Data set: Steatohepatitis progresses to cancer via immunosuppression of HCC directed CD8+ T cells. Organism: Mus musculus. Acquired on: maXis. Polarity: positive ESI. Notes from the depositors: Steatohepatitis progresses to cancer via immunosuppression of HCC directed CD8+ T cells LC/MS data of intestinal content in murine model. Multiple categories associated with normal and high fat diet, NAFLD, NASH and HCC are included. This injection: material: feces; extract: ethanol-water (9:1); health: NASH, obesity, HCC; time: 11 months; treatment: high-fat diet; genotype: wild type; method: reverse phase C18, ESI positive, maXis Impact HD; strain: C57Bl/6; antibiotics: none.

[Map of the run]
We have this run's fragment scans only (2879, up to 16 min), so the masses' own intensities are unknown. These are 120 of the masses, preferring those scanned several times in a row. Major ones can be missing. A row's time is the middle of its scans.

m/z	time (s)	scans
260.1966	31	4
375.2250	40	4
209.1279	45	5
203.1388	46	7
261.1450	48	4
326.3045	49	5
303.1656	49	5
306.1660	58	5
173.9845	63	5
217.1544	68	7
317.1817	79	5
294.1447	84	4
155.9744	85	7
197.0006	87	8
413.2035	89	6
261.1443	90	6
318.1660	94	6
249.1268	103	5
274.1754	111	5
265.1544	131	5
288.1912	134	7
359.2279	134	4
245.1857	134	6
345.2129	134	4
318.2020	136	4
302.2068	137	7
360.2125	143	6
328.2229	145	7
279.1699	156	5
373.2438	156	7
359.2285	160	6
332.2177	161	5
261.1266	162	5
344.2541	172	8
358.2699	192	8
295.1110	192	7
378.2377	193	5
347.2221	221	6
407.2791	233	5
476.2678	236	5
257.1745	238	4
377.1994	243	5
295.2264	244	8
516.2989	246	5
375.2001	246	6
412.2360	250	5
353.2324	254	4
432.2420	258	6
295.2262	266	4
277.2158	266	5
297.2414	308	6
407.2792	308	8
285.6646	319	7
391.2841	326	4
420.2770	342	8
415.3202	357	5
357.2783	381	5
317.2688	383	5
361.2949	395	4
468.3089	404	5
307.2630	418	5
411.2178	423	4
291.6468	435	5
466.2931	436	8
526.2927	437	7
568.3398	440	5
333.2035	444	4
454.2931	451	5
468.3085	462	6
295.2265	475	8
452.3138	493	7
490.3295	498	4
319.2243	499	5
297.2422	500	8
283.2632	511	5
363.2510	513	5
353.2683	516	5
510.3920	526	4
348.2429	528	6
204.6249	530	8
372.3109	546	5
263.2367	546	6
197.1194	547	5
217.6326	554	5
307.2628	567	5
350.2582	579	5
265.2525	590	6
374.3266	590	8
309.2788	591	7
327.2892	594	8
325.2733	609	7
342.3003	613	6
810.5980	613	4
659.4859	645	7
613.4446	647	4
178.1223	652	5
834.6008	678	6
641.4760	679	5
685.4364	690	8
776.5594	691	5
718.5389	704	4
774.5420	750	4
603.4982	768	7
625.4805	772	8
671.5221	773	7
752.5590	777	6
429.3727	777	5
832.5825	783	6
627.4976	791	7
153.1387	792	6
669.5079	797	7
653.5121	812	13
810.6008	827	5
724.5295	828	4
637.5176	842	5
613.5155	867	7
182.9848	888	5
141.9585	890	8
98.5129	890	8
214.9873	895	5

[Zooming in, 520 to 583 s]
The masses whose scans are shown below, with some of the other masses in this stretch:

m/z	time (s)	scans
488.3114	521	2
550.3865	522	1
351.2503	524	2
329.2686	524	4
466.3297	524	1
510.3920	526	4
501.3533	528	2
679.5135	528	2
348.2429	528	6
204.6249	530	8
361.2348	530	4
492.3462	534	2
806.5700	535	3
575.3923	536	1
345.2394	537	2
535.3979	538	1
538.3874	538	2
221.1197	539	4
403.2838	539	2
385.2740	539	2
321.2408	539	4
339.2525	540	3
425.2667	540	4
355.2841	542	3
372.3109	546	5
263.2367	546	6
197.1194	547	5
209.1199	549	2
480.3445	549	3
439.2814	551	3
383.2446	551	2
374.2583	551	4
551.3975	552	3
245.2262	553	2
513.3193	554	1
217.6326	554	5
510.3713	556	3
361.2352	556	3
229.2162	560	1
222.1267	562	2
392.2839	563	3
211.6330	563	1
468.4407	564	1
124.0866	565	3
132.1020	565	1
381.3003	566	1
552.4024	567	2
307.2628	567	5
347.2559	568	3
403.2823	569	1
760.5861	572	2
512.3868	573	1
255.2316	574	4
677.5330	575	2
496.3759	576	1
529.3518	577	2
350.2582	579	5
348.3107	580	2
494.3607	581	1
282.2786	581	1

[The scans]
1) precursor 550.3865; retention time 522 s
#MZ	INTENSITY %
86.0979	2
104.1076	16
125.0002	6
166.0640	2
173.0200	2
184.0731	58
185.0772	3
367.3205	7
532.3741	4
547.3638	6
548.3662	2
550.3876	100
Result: Level 3: LPC 20:1 | C28H56NO7P | [M+H]+.
Peak formulas, by exact mass:
- 104.1076 C5H14NO+
- 125.0002 C2H6O4P+
- 184.0731 C5H15NO4P+
- 367.3205 C23H43O3+
- 550.3876 C28H57NO7P+ precursor

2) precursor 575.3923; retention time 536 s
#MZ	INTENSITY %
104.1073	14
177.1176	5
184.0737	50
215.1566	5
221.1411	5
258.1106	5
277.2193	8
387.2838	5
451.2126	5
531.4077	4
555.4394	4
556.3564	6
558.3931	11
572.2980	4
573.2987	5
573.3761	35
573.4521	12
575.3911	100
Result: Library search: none. No confident formula. Small ions: 104.1073 C5H14NO+. Often a marker: 104.1073 (choline); isomers are possible.

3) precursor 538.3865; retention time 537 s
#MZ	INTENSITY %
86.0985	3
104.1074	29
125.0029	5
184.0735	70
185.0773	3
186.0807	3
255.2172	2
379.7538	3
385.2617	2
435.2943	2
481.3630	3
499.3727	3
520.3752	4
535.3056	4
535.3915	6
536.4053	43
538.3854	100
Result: Level 3: LPC 19:0 | C27H56NO7P | [M+H]+. Branching and the place of the chain on the backbone are not determined.
Peak formulas, by exact mass:
- 104.1074 C5H14NO+
- 184.0735 C5H15NO4P+
- 520.3752 C27H55NO6P+ loss of H2O
- 538.3854 C27H57NO7P+ precursor

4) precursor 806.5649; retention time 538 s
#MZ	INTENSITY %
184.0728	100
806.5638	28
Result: Level 3: PC 38:6 | C46H80NO8P | [M+H]+.
Peak formulas, by exact mass:
- 184.0728 C5H15NO4P+
- 806.5638 C46H81NO8P+ precursor

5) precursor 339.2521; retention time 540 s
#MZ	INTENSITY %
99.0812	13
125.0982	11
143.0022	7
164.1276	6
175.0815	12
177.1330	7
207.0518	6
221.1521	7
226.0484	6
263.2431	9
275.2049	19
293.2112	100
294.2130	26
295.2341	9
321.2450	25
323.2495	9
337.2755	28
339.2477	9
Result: Composition C20H35O4+; not identified further.

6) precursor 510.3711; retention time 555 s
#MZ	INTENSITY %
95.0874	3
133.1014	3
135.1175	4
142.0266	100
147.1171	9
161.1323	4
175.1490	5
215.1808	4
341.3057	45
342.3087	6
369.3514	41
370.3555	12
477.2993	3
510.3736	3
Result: Level 3: C29H52NO4P | [M+H]+ | CC(C)CCCC(C)C1CCC2C3CC=C4CC(OP(=O)(O)OCCN)CCC4(C)C3CCC12C or isomer.
Peak formulas, by exact mass:
- 133.1014 C10H13+
- 135.1175 C10H15+
- 142.0266 C2H9NO4P+
- 147.1171 C11H15+
- 161.1323 C12H17+
- 175.1490 C13H19+
- 369.3514 C27H45+
- 510.3736 C29H53NO4P+ precursor

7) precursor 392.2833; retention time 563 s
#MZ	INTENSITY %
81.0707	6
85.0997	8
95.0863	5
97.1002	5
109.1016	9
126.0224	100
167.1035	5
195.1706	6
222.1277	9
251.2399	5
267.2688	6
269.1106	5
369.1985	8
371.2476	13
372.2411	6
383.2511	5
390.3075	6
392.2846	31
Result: [M+H]+ of C20H41NO4S; a weak lead is Tau-C18:0, CCCCCCCCCCCCCCCCCC(=O)NCCS(=O)(=O)O or something close to it. Class: Fatty Acyls.
Peak formulas, by exact mass:
- 81.0707 C6H9+
- 95.0863 C7H11+
- 109.1016 C8H13+
- 126.0224 C2H8NO3S+
- 267.2688 C18H35O+
- 392.2846 C20H42NO4S+ precursor

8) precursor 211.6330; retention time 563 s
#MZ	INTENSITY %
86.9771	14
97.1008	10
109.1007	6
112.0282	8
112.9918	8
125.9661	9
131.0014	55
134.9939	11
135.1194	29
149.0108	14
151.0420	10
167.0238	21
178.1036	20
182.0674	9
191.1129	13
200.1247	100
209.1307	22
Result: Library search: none. No confident formula.

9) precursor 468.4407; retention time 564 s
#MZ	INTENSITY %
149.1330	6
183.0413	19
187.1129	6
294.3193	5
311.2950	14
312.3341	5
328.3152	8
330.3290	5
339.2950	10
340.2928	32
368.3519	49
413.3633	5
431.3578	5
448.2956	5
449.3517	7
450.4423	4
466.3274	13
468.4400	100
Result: Tentative composition C29H58NO3+.

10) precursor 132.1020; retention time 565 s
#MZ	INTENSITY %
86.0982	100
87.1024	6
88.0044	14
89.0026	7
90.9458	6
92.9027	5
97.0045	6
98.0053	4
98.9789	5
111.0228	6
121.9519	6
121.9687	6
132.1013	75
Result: Composition C6H14NO2+; not identified further. A better scan would help confirm this.

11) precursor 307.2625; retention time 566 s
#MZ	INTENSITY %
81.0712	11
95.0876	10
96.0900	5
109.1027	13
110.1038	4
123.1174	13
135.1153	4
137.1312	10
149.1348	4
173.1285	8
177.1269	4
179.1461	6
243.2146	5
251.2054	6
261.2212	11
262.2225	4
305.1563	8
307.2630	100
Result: Composition C20H35O2+; not identified further. A better scan would help confirm this.

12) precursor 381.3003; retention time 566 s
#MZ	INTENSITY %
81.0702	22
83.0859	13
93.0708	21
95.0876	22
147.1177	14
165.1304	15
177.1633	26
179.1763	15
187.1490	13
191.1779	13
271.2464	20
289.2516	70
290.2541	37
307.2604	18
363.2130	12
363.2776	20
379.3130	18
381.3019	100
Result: Composition C23H41O4+; not identified further.

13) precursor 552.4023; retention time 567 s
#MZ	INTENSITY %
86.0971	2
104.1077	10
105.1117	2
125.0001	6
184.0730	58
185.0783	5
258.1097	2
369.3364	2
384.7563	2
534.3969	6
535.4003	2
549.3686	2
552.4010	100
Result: Level 3: LPC 20:0 | C28H58NO7P | [M+H]+.
Peak formulas, by exact mass:
- 104.1077 C5H14NO+
- 125.0001 C2H6O4P+
- 184.0730 C5H15NO4P+
- 552.4010 C28H59NO7P+ precursor

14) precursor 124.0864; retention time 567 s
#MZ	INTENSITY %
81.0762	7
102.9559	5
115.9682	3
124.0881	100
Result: Tentative composition C6H10N3+. A better scan would help confirm this.

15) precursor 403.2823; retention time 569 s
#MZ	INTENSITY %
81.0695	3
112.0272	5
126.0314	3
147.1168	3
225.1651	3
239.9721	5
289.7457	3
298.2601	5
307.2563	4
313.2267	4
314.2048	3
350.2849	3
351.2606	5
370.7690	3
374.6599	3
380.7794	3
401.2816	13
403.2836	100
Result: Tentative composition C23H40NaO4+. This ion alone may not settle the call.

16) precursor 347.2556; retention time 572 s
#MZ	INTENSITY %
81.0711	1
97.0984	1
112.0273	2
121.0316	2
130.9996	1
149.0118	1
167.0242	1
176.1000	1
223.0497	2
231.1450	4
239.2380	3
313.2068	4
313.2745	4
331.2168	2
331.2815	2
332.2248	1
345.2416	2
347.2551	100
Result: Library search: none. No confident formula.

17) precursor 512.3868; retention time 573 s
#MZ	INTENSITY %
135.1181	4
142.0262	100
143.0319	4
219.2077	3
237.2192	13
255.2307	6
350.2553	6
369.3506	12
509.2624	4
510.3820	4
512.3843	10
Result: Tentative composition C29H55NO4P+. A better scan would help confirm this.
Peak formulas, by exact mass:
- 142.0262 C2H9NO4P+
- 369.3506 C27H45+
- 512.3843 C29H55NO4P+ precursor

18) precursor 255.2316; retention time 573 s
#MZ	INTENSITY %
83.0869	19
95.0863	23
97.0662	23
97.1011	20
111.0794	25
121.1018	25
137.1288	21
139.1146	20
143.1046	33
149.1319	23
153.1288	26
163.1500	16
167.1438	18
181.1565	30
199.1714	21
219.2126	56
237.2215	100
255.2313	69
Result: Composition C16H31O2+; not identified further.

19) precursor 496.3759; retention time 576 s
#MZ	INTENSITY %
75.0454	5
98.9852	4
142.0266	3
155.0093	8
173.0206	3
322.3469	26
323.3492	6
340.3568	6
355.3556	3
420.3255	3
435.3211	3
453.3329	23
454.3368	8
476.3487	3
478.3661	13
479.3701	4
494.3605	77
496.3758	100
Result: Composition C25H55NO6P+; not identified further.

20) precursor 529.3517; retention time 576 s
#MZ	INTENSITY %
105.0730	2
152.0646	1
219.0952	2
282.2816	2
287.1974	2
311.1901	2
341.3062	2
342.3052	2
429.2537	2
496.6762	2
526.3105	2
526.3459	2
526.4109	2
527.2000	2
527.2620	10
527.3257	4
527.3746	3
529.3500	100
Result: Tentative composition C30H50NaO6+. A better scan would help confirm this.

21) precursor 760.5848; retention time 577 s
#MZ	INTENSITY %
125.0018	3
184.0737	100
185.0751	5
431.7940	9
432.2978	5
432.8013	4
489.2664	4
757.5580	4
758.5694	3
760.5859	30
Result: PC 34:1, C42H82NO8P, [M+H]+; phosphatidylcholine by its class-specific fragments. Only the total of carbons and double bonds is known.
Peak formulas, by exact mass:
- 184.0737 C5H15NO4P+
- 760.5859 C42H83NO8P+ precursor

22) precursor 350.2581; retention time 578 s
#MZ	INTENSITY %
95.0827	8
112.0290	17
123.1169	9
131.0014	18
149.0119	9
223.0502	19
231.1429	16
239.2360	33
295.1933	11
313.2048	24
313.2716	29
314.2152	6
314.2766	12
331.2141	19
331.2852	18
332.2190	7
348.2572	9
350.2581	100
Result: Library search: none. No confident formula. Small ions: 123.1169 C9H15+.

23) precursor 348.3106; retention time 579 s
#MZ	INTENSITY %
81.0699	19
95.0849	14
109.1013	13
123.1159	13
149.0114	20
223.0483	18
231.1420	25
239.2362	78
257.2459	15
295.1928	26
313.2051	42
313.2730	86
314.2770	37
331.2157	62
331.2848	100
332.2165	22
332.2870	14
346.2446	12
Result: Composition C19H42NO4+; not identified further. A better scan would help confirm this.

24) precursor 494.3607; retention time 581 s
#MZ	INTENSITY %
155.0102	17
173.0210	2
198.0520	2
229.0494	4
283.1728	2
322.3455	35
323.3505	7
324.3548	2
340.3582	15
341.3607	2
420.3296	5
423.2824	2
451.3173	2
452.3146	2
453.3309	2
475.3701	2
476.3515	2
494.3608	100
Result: Composition C25H53NO6P+; not identified further. A better scan would help confirm this.

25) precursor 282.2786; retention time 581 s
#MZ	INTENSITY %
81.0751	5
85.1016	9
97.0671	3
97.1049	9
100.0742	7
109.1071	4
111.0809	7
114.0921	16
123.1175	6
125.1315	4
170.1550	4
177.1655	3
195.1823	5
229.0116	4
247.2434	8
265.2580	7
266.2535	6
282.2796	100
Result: A weak lead: FA 18:1 amide, C18H35NO, [M+H]+.

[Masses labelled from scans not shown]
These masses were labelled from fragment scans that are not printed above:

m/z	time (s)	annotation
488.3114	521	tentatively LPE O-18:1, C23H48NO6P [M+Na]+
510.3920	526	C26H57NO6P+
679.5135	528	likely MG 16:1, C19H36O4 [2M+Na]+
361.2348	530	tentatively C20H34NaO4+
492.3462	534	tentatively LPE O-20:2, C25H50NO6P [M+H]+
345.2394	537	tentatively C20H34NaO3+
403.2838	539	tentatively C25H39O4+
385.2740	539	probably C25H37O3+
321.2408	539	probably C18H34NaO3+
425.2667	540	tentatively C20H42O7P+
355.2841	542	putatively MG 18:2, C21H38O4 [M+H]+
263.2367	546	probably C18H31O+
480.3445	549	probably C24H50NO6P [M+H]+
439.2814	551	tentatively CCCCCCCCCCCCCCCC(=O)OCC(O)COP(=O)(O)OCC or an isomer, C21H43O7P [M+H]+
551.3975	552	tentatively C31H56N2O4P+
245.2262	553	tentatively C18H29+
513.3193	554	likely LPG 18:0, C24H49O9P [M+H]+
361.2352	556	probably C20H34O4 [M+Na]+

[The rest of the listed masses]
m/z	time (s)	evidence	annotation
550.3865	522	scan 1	LPC 20:1, C28H56NO7P [M+H]+
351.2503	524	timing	probably [M+Na]+ of the molecule that gives 679.5135 (likely MG 16:1)
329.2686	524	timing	probably [M+H]+ of the molecule that gives 679.5135 (likely MG 16:1)
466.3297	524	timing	probably [M+H]+ of the molecule that gives 488.3114 (tentatively LPE O-18:1)
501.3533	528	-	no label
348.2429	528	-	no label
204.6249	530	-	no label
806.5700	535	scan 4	PC 38:6, C46H80NO8P [M+H]+
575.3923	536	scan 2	no label
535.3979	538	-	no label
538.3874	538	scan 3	LPC 19:0, C27H56NO7P [M+H]+
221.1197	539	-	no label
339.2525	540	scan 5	probably C20H35O4+
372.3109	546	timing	probably [M+NH4]+ of the molecule that gives 355.2841 (putatively MG 18:2)
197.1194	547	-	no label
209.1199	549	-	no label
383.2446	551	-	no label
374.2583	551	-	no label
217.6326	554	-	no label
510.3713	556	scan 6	tentatively CC(C)CCCC(C)C1CCC2C3CC=C4CC(OP(=O)(O)OCCN)CCC4(C)C3CCC12C or an isomer, C29H52NO4P [M+H]+
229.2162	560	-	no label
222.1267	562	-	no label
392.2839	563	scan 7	tentatively Tau-C18:0 or an isomer, C20H41NO4S [M+H]+
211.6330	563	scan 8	no label
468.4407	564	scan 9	tentatively C29H58NO3+
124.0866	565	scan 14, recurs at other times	tentatively C6H10N3+ (perhaps background, or a peak's tail)
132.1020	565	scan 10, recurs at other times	probably C6H14NO2+ (perhaps background, or a peak's tail)
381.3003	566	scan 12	probably C23H41O4+
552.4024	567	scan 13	LPC 20:0, C28H58NO7P [M+H]+
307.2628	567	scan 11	probably C20H35O2+
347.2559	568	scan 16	no label
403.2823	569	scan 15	tentatively C23H40NaO4+
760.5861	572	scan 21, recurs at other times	PC 34:1, C42H82NO8P [M+H]+ (perhaps background, or a peak's tail)
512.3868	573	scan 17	tentatively C29H55NO4P+
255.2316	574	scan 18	probably C16H31O2+
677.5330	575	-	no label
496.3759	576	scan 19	probably C25H55NO6P+
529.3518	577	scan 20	tentatively C30H50NaO6+
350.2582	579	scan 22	no label
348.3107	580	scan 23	probably C19H42NO4+
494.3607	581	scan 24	probably C25H53NO6P+
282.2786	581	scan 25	tentatively FA 18:1 amide, C18H35NO [M+H]+, usually a lab contaminant

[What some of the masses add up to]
- At 521 s, 2 masses probably come from one molecule, tentatively LPE O-18:1 (C23H48NO6P): 488.3114 [M+Na]+ and 466.3297 [M+H]+.
- At 528 s, 3 masses probably come from one molecule, likely MG 16:1 (C19H36O4): 679.5135 [2M+Na]+, 329.2686 [M+H]+ and 351.2503 [M+Na]+.
- At 542 s, 2 masses probably come from one molecule, putatively MG 18:2 (C21H38O4): 355.2841 [M+H]+ and 372.3109 [M+NH4]+.